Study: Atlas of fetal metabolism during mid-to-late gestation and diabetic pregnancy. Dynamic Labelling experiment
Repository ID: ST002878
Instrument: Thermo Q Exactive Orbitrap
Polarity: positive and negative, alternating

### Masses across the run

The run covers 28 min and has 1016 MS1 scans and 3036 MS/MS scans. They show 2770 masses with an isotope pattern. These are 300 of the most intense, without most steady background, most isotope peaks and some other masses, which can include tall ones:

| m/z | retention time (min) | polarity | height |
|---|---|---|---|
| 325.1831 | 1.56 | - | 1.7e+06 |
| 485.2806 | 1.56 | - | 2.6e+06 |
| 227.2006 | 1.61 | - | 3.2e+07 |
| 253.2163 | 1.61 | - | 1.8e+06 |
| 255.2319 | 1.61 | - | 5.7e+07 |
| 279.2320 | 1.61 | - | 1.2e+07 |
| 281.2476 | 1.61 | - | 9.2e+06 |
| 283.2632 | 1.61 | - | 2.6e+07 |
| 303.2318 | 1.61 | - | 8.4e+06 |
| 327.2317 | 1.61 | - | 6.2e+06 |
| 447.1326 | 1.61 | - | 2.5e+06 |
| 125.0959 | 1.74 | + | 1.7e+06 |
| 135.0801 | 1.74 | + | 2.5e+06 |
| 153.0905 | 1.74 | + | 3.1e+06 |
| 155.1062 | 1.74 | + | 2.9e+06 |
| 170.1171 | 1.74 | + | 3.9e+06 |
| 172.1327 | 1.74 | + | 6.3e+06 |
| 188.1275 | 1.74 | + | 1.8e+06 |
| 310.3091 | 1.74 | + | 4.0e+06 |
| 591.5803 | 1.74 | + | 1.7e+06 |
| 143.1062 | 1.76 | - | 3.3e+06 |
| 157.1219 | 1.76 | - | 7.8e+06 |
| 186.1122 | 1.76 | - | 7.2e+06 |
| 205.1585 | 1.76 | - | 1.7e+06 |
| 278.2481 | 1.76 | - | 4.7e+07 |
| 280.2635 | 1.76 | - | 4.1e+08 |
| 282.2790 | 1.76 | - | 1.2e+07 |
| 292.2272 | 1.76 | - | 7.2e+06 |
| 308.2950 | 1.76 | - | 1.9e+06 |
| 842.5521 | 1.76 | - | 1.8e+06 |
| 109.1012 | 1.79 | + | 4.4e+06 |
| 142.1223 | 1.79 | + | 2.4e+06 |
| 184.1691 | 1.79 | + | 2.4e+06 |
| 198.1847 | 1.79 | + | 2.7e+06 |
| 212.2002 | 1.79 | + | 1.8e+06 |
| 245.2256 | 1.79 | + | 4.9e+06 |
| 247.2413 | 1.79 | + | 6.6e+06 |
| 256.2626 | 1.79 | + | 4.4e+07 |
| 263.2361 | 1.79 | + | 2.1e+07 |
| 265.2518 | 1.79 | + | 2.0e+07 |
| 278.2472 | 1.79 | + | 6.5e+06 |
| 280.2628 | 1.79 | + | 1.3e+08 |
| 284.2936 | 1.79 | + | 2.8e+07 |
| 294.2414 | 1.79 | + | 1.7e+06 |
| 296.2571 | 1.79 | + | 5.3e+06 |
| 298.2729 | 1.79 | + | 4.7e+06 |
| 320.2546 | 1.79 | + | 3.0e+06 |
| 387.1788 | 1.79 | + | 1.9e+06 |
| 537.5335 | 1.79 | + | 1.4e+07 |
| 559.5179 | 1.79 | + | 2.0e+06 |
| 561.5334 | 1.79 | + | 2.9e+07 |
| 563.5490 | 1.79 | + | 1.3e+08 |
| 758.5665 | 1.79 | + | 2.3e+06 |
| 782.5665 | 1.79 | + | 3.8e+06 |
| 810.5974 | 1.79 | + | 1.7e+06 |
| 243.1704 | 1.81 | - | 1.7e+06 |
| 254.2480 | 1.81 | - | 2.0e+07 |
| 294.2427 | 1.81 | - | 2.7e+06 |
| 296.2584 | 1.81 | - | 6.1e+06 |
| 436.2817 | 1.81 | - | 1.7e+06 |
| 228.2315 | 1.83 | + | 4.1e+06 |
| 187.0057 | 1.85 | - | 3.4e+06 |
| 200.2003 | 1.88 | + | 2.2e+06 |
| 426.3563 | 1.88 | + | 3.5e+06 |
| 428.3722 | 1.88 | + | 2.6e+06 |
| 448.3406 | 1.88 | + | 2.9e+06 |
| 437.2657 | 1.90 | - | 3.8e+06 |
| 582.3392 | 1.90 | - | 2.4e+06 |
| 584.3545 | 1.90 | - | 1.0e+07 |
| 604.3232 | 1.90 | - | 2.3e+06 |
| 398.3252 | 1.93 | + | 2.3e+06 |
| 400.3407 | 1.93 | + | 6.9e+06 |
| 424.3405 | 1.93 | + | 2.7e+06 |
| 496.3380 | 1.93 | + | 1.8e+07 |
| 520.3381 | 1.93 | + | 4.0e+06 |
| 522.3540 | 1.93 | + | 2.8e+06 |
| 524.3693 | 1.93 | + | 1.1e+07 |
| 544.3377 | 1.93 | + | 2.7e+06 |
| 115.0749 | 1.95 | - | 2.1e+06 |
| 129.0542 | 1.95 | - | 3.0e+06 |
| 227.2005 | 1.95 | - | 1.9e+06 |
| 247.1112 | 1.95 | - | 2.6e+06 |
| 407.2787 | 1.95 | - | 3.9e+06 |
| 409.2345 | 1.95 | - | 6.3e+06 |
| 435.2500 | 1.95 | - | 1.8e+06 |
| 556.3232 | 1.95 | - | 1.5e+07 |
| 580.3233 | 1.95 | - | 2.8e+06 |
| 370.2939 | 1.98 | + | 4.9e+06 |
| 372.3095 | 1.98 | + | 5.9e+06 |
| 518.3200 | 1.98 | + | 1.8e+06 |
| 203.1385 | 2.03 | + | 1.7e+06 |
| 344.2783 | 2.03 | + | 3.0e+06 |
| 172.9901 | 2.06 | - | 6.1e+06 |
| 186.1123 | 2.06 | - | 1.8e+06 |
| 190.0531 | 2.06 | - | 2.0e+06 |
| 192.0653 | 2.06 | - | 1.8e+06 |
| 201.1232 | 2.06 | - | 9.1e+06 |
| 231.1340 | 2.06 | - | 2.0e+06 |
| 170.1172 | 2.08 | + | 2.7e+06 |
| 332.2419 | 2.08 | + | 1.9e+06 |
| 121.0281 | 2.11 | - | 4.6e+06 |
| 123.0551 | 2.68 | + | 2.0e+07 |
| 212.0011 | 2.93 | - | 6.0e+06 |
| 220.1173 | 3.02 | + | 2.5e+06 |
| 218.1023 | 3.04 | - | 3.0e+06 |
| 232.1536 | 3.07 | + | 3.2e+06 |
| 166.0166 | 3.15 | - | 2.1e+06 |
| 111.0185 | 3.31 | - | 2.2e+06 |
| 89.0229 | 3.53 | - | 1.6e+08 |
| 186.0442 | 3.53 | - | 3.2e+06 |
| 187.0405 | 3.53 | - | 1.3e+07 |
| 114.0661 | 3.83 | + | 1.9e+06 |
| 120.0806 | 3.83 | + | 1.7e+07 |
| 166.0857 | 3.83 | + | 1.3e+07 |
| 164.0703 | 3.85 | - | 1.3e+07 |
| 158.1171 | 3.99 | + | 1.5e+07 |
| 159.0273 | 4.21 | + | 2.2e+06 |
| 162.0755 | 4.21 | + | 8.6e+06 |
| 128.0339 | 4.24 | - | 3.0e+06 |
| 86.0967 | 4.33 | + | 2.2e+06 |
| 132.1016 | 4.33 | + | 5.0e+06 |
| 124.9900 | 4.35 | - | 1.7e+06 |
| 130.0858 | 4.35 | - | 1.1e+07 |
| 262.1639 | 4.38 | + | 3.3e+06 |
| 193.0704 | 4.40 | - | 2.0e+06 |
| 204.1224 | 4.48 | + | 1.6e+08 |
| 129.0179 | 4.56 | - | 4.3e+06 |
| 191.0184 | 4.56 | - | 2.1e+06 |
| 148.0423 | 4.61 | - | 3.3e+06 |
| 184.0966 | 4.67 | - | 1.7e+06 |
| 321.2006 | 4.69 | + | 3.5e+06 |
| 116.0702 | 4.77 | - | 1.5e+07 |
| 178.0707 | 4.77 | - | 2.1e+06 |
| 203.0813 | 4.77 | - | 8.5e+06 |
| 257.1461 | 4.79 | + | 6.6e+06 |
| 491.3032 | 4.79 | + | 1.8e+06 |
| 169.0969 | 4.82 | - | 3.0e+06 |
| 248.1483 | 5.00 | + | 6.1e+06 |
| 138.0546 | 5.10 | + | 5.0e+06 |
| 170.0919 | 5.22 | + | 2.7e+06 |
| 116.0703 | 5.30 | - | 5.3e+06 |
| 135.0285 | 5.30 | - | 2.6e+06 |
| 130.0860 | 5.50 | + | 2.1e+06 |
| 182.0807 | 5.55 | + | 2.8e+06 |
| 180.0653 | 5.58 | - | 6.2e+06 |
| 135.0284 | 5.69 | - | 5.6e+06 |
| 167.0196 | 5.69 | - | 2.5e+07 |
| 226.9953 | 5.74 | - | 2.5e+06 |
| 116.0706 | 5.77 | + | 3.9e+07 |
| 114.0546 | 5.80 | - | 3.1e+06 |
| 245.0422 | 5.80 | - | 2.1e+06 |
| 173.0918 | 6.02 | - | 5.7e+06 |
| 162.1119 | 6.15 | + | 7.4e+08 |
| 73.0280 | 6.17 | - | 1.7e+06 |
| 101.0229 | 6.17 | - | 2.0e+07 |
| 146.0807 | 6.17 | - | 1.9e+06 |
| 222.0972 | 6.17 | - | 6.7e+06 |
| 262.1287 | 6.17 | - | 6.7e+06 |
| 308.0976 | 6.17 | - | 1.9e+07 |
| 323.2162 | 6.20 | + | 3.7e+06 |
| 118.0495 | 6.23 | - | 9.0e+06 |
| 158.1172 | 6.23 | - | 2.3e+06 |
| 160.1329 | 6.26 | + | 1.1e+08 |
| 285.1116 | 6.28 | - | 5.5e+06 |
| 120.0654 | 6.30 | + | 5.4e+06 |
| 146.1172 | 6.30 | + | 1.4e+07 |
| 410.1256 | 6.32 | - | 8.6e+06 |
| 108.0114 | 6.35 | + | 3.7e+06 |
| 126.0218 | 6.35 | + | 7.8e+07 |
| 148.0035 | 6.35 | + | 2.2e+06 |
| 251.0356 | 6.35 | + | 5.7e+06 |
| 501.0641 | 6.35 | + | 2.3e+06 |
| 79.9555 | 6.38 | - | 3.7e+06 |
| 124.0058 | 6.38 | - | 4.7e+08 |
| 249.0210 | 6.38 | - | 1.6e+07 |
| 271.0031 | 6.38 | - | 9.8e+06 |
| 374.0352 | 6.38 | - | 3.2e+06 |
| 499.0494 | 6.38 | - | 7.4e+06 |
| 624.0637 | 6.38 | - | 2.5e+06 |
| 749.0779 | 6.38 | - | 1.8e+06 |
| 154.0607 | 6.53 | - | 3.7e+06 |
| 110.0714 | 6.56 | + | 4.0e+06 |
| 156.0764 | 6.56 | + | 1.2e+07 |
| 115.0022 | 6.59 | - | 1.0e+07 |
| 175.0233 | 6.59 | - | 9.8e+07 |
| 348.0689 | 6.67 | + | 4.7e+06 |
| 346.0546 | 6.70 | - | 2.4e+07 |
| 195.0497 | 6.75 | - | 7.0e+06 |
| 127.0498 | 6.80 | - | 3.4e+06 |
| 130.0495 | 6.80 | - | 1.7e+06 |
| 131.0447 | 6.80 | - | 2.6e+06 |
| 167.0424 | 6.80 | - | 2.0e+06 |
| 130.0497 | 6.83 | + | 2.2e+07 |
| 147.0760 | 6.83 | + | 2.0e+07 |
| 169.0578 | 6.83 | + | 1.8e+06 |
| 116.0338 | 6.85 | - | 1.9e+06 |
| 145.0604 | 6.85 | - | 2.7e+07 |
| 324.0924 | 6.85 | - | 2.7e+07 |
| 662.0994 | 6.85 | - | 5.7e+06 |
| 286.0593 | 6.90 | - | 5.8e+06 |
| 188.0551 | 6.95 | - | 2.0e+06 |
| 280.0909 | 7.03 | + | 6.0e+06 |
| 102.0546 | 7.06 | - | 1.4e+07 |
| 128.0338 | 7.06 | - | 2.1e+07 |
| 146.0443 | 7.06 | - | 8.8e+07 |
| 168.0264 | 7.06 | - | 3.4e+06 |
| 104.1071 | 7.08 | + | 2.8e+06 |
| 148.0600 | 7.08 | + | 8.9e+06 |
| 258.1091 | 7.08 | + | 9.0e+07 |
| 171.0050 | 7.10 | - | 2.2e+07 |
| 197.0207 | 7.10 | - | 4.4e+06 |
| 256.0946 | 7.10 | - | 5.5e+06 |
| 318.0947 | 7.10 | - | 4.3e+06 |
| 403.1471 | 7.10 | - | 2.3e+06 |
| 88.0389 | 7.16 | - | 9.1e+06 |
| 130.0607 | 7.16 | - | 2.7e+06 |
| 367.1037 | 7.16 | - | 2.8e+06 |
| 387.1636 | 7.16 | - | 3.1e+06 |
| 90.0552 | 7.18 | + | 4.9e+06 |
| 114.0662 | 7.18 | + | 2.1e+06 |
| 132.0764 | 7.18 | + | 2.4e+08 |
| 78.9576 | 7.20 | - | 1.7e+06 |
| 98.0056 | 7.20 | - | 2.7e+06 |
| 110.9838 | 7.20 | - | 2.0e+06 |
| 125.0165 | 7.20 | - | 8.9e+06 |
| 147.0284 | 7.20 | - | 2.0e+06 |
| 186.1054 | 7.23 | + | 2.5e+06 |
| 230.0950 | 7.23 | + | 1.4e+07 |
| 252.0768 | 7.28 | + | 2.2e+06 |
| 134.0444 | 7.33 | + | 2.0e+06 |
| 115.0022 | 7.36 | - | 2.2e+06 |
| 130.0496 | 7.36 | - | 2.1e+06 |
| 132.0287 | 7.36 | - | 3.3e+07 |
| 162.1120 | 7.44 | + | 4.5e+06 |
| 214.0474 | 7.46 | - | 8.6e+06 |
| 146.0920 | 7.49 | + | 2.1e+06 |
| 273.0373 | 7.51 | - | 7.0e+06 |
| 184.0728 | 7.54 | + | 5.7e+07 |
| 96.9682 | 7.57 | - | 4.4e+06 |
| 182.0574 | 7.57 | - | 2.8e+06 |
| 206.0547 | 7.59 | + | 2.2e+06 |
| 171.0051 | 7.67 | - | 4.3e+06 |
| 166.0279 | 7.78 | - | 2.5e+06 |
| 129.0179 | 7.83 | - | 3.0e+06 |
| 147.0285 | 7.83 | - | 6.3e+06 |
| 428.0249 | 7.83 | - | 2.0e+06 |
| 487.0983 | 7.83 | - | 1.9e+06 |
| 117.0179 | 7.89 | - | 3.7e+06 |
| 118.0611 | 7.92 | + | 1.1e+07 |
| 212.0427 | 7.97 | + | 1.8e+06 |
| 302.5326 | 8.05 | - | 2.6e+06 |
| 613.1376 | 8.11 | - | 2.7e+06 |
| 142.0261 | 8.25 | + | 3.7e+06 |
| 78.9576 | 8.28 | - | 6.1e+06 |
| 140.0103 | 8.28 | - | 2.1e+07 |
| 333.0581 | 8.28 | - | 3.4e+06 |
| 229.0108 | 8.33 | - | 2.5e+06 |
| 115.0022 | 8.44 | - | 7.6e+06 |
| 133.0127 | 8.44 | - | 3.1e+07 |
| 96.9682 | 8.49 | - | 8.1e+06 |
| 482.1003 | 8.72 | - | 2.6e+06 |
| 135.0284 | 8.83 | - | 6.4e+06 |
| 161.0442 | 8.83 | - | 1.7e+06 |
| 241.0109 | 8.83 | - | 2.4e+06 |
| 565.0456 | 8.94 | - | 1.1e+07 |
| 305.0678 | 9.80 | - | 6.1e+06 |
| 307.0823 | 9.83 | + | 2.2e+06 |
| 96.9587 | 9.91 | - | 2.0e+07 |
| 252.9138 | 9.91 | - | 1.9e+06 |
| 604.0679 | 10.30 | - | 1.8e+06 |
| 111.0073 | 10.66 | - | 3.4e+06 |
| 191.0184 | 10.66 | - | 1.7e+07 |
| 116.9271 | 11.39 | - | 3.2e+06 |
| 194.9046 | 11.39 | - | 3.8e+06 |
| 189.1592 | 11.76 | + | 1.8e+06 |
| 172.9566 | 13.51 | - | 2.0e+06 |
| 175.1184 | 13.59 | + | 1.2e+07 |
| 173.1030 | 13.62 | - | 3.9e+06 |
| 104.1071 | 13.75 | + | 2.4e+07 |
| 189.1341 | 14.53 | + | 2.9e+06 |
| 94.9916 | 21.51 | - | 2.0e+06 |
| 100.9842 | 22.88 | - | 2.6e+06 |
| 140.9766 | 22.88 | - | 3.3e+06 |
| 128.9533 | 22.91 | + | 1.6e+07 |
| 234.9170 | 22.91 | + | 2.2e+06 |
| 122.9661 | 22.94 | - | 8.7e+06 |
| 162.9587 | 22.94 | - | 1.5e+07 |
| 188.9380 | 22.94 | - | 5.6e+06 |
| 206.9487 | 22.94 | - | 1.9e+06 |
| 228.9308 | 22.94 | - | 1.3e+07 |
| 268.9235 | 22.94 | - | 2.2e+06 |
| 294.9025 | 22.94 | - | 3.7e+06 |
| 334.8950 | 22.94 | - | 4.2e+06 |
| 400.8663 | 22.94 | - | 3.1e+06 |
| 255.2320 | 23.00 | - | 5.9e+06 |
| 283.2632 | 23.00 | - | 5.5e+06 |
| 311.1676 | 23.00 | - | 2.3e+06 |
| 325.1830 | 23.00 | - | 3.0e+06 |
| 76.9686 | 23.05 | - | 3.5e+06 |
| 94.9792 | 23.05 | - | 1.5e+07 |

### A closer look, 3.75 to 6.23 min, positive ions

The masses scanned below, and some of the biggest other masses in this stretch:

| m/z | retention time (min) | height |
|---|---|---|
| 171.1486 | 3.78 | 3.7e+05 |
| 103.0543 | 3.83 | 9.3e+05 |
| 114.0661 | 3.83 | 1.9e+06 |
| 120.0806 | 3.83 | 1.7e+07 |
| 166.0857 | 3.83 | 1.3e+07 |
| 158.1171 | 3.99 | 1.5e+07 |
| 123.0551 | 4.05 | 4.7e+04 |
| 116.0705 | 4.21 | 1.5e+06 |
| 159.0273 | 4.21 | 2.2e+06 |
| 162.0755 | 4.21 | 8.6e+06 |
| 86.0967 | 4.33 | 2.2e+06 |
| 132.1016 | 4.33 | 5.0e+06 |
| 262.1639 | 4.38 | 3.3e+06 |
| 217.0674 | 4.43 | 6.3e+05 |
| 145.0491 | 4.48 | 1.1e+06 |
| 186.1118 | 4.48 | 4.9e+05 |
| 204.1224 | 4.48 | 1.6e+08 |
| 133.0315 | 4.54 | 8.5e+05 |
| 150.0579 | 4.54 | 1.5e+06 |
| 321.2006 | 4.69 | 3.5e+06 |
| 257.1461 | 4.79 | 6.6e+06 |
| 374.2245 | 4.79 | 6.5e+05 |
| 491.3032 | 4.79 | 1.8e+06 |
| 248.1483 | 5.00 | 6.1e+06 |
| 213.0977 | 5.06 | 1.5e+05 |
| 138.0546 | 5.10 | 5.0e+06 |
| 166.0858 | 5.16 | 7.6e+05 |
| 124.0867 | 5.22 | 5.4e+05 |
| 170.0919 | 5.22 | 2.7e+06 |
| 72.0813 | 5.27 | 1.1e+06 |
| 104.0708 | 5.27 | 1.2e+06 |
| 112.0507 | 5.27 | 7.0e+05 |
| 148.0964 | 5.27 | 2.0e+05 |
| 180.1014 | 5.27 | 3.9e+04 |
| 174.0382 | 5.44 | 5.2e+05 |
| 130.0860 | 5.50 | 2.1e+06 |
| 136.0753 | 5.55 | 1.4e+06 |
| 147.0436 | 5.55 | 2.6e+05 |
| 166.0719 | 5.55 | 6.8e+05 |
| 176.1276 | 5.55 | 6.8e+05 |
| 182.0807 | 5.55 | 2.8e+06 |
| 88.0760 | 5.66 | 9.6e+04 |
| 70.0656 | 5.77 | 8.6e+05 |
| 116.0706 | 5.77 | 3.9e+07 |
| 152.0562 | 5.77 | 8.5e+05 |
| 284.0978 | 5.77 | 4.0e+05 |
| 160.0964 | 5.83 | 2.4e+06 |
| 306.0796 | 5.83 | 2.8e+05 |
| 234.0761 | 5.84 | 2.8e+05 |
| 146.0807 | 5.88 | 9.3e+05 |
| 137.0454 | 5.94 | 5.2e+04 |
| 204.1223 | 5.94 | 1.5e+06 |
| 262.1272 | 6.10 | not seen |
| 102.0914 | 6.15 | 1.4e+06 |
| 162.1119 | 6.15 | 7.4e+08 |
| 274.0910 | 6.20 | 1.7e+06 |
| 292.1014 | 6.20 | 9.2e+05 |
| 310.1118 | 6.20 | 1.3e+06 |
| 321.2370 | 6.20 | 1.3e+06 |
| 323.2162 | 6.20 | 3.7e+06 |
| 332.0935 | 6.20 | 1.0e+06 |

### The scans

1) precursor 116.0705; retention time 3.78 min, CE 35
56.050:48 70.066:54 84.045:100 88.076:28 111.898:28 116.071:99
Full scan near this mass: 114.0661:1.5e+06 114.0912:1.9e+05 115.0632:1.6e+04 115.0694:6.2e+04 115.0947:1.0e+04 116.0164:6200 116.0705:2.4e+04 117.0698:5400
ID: Likely formula C5H9NO2 ([M+H]+, ion C5H10NO2+). Estimated probability 0.91.
Chance of each structure for C5H9NO2 [M+H]+:
2-methoxy-3,4-dihydro-2H-pyrrol-5-ol, COC1CCC(O)=N1, p=23%
methyl 1-methylaziridine-2-carboxylate, COC(=O)C1CN1C, p=6%
other, p=71%
Peak formulas, by exact mass:
56.050 C3H6N+
70.066 C4H8N+
84.045 C4H6NO+
88.076 C4H10NO+
116.071 C5H10NO2+ (precursor)

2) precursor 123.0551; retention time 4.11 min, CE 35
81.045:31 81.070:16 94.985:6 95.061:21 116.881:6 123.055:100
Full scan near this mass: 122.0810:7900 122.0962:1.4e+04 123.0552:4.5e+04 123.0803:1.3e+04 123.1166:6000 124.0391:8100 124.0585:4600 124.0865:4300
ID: The ion is C6H7N2O+. Estimated probability 0.99.
Chance of each structure:
2-Acetylpyrazine, CC(=O)c1cnccn1 as [M+H]+, p=11%
imidazole propionate, O=C(O)CCc1c[nH]cn1 as [M+H-H2O]+, p=3%
other, p=86%
Peak formulas, by exact mass:
81.045 C4H5N2+
95.061 C5H7N2+
123.055 C6H7N2O+ (precursor)

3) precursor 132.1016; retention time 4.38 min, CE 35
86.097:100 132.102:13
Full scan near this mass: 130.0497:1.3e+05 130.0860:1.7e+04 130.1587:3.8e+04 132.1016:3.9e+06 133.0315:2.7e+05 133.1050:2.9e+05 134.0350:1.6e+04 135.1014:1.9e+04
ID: Likely formula C6H13NO2 ([M+H]+, ion C6H14NO2+). Estimated probability 0.99.
Chance of each structure for C6H13NO2 [M+H]+:
Leucine, CC(C)CC(N)C(=O)O, p=47%
Isoleucine, CCC(C)C(N)C(=O)O, p=12%
Norleucine, CCCCC(N)C(=O)O, p=3%
other, p=38%
Peak formulas, by exact mass:
86.097 C5H12N+
132.102 C6H14NO2+ (precursor)

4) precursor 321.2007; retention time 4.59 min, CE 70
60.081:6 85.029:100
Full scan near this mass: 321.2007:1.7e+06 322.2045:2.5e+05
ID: Formula C14H28N2O6 ([M+H]+), rings plus double bonds: 2. No structure assigned.
Peak formulas, by exact mass:
60.081 C3H10N+
85.029 C4H5O2+

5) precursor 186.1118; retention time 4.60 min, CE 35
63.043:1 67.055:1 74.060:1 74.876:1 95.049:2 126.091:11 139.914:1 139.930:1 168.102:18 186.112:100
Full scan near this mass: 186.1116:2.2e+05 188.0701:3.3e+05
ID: Likely formula C9H15NO3 ([M+H]+, ion C9H16NO3+). Estimated probability 0.86.
Chance of each structure for C9H15NO3 [M+H]+:
Ecgonine, CN1C2CCC1C(C(=O)O)C(O)C2, p=38%
2-[(1R,5S)-3-oxa-9-azabicyclo[3.3.1]nonan-7-yl]acetic acid, O=C(O)CC1CC2COCC(C1)N2, p=6%
other, p=56%
Peak formulas, by exact mass:
67.055 C5H7+
74.060 C3H8NO+
95.049 C6H7O+
126.091 C7H12NO+
168.102 C9H14NO2+
186.112 C9H16NO3+ (precursor)

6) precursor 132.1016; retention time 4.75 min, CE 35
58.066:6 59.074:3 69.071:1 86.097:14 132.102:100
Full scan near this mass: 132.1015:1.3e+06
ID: Likely formula C6H13NO2 ([M+H]+, ion C6H14NO2+). Estimated probability 0.90.
Chance of each structure for C6H13NO2 [M+H]+:
Alanine betaine, CC(C(=O)[O-])[N+](C)(C)C, p=25%
Leucine, CC(C)CC(N)C(=O)O, p=6%
Isoleucine, CCC(C)C(N)C(=O)O, p=6%
other, p=63%
Peak formulas, by exact mass:
58.066 C3H8N+
69.071 C5H9+
86.097 C5H12N+
132.102 C6H14NO2+ (precursor)

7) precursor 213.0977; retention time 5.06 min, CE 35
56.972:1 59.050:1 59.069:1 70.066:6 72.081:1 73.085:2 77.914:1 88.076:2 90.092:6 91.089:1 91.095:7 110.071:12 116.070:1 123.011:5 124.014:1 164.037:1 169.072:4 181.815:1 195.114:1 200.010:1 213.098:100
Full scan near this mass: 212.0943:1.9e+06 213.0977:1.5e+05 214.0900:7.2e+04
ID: The ion is C7H18NO4S+. What was isolated is the M+1 isotope of that ion.

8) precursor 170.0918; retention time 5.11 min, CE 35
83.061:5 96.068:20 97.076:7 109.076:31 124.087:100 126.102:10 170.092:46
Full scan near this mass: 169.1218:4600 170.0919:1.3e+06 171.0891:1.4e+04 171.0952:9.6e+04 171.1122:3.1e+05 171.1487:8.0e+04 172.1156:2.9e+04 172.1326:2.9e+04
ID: Likely formula C7H11N3O2 ([M+H]+, ion C7H12N3O2+). Estimated probability 0.99.
Chance of each structure for C7H11N3O2 [M+H]+:
3-methylhistidine, Cn1cncc1CC(N)C(=O)O, p=39%
1-Methyl-L-histidine, Cn1cnc(CC(N)C(=O)O)c1, p=19%
other, p=42%
Peak formulas, by exact mass:
83.061 C4H7N2+
97.076 C5H9N2+
109.076 C6H9N2+
124.087 C6H10N3+
126.102 C6H12N3+
170.092 C7H12N3O2+ (precursor)

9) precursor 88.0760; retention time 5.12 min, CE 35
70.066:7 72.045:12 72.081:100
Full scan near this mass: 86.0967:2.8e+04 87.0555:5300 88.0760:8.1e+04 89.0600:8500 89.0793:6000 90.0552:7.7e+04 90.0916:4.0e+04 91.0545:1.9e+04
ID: Likely formula C4H9NO ([M+H]+, ion C4H10NO+).

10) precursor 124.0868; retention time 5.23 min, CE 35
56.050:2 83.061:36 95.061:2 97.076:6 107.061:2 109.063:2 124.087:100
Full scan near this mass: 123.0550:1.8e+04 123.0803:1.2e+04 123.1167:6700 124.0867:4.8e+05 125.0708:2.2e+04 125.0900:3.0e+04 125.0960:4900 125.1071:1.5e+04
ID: Comes out with scan 8, which has this ion among its fragments, so it may be a piece broken off in the ion source. From this scan alone: The ion is C6H10N3+. Estimated probability 1.00.
Peak formulas, by exact mass:
56.050 C3H6N+
83.061 C4H7N2+
95.061 C5H7N2+
97.076 C5H9N2+
107.061 C6H7N2+
124.087 C6H10N3+ (precursor)

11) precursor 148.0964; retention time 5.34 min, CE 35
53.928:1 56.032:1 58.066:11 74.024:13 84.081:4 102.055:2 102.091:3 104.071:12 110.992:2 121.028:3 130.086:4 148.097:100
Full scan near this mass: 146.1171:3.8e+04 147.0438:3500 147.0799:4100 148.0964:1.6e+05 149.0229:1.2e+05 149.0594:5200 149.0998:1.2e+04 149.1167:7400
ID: The ion is C6H14NO3+. Estimated probability 1.00.
Peak formulas, by exact mass:
58.066 C3H8N+
74.024 C2H4NO2+
84.081 C5H10N+
102.055 C4H8NO2+
102.091 C5H12NO+
104.071 C4H10NO2+
130.086 C6H12NO2+
148.097 C6H14NO3+ (precursor)

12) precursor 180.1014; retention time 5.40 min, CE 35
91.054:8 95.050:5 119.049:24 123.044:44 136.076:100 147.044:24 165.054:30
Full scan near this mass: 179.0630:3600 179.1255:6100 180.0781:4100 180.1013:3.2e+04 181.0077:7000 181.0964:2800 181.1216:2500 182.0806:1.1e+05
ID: The ion is C10H14NO2+. Estimated probability 1.00.
Peak formulas, by exact mass:
91.054 C7H7+
95.050 C6H7O+
119.049 C8H7O+
123.044 C7H7O2+
136.076 C8H10NO+

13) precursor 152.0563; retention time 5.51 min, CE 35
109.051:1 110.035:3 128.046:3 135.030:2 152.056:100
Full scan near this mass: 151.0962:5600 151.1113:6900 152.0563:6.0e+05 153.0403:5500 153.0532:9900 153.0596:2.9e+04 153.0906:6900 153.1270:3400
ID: The ion is C5H6N5O+. Estimated probability 1.00.
Peak formulas, by exact mass:
109.051 C4H5N4+
110.035 C4H4N3O+
135.030 C5H3N4O+
152.056 C5H6N5O+ (precursor)

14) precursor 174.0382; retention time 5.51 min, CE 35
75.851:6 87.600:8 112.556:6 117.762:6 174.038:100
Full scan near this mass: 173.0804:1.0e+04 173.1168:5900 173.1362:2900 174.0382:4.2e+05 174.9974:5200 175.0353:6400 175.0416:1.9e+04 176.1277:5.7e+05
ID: The ion is C5H5N5NaO+. This ion alone may not settle the call.

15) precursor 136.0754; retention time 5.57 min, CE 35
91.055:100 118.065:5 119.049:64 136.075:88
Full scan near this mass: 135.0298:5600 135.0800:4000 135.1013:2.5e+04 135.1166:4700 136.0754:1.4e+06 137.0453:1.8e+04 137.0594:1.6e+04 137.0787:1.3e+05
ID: The ion is C8H10NO+. Estimated probability 1.00.
Peak formulas, by exact mass:
91.055 C7H7+
118.065 C8H8N+
119.049 C8H7O+
136.075 C8H10NO+ (precursor)

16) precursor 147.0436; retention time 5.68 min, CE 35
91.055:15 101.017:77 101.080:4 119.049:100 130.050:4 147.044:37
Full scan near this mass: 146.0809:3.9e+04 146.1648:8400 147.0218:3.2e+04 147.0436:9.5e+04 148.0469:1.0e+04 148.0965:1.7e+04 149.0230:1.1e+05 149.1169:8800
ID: The ion is C9H7O2+. Estimated probability 1.00.
Peak formulas, by exact mass:
91.055 C7H7+
119.049 C8H7O+
147.044 C9H7O2+ (precursor)

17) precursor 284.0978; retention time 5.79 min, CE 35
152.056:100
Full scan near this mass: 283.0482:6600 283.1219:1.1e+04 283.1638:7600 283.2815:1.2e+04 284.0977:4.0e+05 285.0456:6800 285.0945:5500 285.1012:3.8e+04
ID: [M+H]+ of C10H13N5O5; a weak lead is Guanosine, Nc1nc2c(ncn2C2OC(CO)C(O)C2O)c(=O)[nH]1 or something close to it. Estimated probability 0.60.
Chance of each structure for C10H13N5O5 [M+H]+:
Guanosine, Nc1nc2c(ncn2C2OC(CO)C(O)C2O)c(=O)[nH]1, p=16%
other, p=84%
Peak formulas, by exact mass:
152.056 C5H6N5O+

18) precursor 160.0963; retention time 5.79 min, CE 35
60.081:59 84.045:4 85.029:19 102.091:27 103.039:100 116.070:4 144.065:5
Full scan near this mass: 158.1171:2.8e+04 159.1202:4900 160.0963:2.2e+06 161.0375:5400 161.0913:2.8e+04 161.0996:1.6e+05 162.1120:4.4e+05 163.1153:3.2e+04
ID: The ion is C7H14NO3+. Estimated probability 0.99.
Chance of each structure:
C[N+](C)(C)CC(O)C(=O)C=O as [M]+ (in silico), p=22%
3-Dehydrocarnitine, C[N+](C)(C)CC(=O)CC(=O)O as [M+H]+, p=3%
other, p=75%
Peak formulas, by exact mass:
60.081 C3H10N+
84.045 C4H6NO+
85.029 C4H5O2+
102.091 C5H12NO+
103.039 C4H7O3+
116.070 C5H10NO2+
144.065 C6H10NO3+

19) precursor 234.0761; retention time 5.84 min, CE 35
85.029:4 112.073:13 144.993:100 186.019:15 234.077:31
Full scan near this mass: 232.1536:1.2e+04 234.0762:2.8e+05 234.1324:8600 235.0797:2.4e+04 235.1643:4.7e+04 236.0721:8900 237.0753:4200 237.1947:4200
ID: Tentatively C[N+](C)(CCO)CCCS(=O)(=O)[O-] (C7H17NO4S, [M+Na]+). Estimated probability 0.52.
Chance of each structure for C7H17NO4S [M+Na]+:
C[N+](C)(CCO)CCCS(=O)(=O)[O-], p=52%
other, p=48%
Peak formulas, by exact mass:
85.029 C4H5O2+
112.073 C4H11NNaO+
144.993 C3H6NaO3S+
234.077 C7H17NNaO4S+ (precursor)

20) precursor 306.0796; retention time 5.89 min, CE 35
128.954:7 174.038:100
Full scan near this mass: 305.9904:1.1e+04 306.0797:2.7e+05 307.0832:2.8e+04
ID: Comes out with scan 17, and the two masses fit one molecule, C10H13N5O5, as [M+H]+ there and [M+Na]+ here. [M+Na]+ of C10H13N5O5; a weak lead is Guanosine, Nc1nc2c(ncn2C2OC(CO)C(O)C2O)c(=O)[nH]1 or something close to it. This ion alone may not settle the call. Estimated probability 0.54.
Peak formulas, by exact mass:
174.038 C5H5N5NaO+

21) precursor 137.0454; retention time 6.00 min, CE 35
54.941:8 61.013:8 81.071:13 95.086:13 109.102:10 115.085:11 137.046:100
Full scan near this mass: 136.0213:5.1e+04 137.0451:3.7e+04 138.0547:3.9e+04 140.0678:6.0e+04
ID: Tentative composition C5H5N4O+. This spectrum alone may not be enough to confirm it.

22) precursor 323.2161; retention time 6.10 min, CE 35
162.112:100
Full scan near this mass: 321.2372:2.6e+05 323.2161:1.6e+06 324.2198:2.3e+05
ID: The ion is C14H31N2O6+. Estimated probability 1.00.
Peak formulas, by exact mass:
162.112 C7H16NO3+

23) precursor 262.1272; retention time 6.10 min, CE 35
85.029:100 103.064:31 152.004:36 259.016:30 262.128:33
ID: A weak lead: CAR 4:1;O2, C11H19NO6, [M+H]+. This scan alone may not settle the call. Estimated probability 0.55.
Peak formulas, by exact mass:
85.029 C4H5O2+
262.128 C11H20NO6+ (precursor)

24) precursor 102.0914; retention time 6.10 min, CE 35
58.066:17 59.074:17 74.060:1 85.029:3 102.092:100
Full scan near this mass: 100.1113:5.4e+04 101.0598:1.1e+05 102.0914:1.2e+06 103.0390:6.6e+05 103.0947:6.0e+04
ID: The ion is C5H12NO+. Estimated probability 0.97.
Peak formulas, by exact mass:
58.066 C3H8N+
74.060 C3H8NO+
102.092 C5H12NO+ (precursor)

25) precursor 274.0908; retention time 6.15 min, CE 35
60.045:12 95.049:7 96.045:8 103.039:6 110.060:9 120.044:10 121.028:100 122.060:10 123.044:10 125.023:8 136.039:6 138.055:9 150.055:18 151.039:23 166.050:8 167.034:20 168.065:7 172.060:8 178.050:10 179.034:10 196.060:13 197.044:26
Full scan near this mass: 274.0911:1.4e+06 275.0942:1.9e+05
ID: Likely formula C11H19NO9 ([M+H-2H2O]+, ion C11H16NO7+). Estimated probability 0.91. Class: Organooxygen compounds.
Peak formulas, by exact mass:
60.045 C2H6NO+
95.049 C6H7O+
96.045 C5H6NO+
103.039 C4H7O3+
110.060 C6H8NO+
120.044 C7H6NO+
121.028 C7H5O2+
122.060 C7H8NO+
123.044 C7H7O2+
125.023 C6H5O3+
136.039 C7H6NO2+
138.055 C7H8NO2+
150.055 C8H8NO2+
151.039 C8H7O3+
166.050 C8H8NO3+
167.034 C8H7O4+
168.065 C8H10NO3+
172.060 C7H10NO4+
178.050 C9H8NO3+
179.034 C9H7O4+
196.060 C9H10NO4+
197.044 C9H9O5+

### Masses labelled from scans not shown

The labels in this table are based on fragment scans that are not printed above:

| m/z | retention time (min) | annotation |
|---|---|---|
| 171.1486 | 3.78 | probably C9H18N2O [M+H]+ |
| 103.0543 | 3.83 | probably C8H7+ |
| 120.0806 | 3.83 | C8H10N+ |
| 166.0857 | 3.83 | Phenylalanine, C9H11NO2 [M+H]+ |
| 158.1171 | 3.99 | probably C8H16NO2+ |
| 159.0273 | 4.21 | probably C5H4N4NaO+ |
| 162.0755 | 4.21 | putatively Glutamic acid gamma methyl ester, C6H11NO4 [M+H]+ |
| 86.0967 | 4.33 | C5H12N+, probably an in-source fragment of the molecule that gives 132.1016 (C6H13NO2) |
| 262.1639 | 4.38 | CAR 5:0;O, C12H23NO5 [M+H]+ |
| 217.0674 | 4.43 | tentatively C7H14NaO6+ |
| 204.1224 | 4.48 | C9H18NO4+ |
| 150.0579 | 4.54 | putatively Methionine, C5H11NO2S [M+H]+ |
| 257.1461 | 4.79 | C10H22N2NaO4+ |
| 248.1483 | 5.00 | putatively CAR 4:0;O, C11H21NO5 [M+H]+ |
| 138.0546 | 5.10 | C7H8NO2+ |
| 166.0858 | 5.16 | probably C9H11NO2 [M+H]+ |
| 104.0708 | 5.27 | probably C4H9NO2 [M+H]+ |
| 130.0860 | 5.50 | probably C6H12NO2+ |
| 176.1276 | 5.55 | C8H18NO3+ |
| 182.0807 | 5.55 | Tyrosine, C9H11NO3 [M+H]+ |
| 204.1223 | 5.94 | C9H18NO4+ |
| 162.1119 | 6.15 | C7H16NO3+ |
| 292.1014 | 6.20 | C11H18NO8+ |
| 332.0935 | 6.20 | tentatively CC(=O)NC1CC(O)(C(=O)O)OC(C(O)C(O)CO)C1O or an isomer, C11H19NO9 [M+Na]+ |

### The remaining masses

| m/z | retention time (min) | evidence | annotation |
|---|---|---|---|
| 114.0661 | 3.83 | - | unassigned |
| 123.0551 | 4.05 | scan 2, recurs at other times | C6H7N2O+ (perhaps background, or a peak's tail) |
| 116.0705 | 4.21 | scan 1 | probably C5H9NO2 [M+H]+ |
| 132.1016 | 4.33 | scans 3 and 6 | probably C6H13NO2 [M+H]+ |
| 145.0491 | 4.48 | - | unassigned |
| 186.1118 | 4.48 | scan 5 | probably C9H15NO3 [M+H]+ |
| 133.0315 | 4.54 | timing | probably [M+H-NH3]+ of the molecule that gives 150.0579 (putatively Methionine) |
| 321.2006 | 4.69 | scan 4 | probably C14H28N2O6 [M+H]+ |
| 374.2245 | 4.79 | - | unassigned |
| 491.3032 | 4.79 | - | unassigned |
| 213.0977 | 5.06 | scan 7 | perhaps an isotope peak of C7H18NO4S+ |
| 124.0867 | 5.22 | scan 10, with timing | C6H10N3+, probably an in-source fragment of the molecule that gives 170.0919 (C7H11N3O2) |
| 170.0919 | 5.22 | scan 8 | probably C7H11N3O2 [M+H]+ |
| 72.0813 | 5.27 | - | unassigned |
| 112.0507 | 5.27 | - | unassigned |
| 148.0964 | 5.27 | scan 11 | C6H14NO3+ |
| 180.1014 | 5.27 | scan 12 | C10H14NO2+ |
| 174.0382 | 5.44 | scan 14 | probably C5H5N5NaO+ |
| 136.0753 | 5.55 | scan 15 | C8H10NO+ |
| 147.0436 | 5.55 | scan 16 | C9H7O2+ |
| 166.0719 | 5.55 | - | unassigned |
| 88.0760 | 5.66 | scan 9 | probably C4H9NO [M+H]+ |
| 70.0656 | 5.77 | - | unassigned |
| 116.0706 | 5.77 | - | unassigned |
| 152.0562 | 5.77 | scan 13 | C5H6N5O+ |
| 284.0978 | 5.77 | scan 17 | tentatively Guanosine or an isomer, C10H13N5O5 [M+H]+ |
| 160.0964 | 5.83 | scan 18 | C7H14NO3+ |
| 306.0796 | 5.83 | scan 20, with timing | probably [M+Na]+ of the molecule that gives 284.0978 (tentatively Guanosine or an isomer) |
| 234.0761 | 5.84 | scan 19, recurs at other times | tentatively C[N+](C)(CCO)CCCS(=O)(=O)[O-], C7H17NO4S [M+Na]+, usually a lab contaminant (perhaps background, or a peak's tail) |
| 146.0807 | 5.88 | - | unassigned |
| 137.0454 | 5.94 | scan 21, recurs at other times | tentatively C5H5N4O+ (perhaps background, or a peak's tail) |
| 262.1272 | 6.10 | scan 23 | tentatively CAR 4:1;O2, C11H19NO6 [M+H]+ (not in the survey scan, so doubtful) |
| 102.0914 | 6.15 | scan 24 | C5H12NO+ |
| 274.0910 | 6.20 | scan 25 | probably C11H19NO9 [M+H-2H2O]+ |
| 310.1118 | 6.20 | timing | probably [M+H]+ of the molecule that gives 332.0935 (tentatively CC(=O)NC1CC(O)(C(=O)O)OC(C(O)C(O)CO)C1O or an isomer) |
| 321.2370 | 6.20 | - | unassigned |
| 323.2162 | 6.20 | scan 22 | C14H31N2O6+ |

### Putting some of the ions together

- At 4.33 min, 2 masses probably come from one molecule, C6H13NO2: 132.1016 [M+H]+ and 86.0967 fragment.
- At 4.54 min, 2 masses probably come from one molecule, putatively Methionine (C5H11NO2S): 150.0579 [M+H]+ and 133.0315 [M+H-NH3]+.
- At 5.22 min, 2 masses probably come from one molecule, C7H11N3O2: 170.0919 [M+H]+ and 124.0867 fragment.
- At 5.77 min, 2 masses probably come from one molecule, tentatively Guanosine or an isomer (C10H13N5O5): 284.0978 [M+H]+ and 306.0796 [M+Na]+.
- At 6.20 min, 2 masses probably come from one molecule, tentatively CC(=O)NC1CC(O)(C(=O)O)OC(C(O)C(O)CO)C1O or an isomer (C11H19NO9): 332.0935 [M+Na]+ and 310.1118 [M+H]+.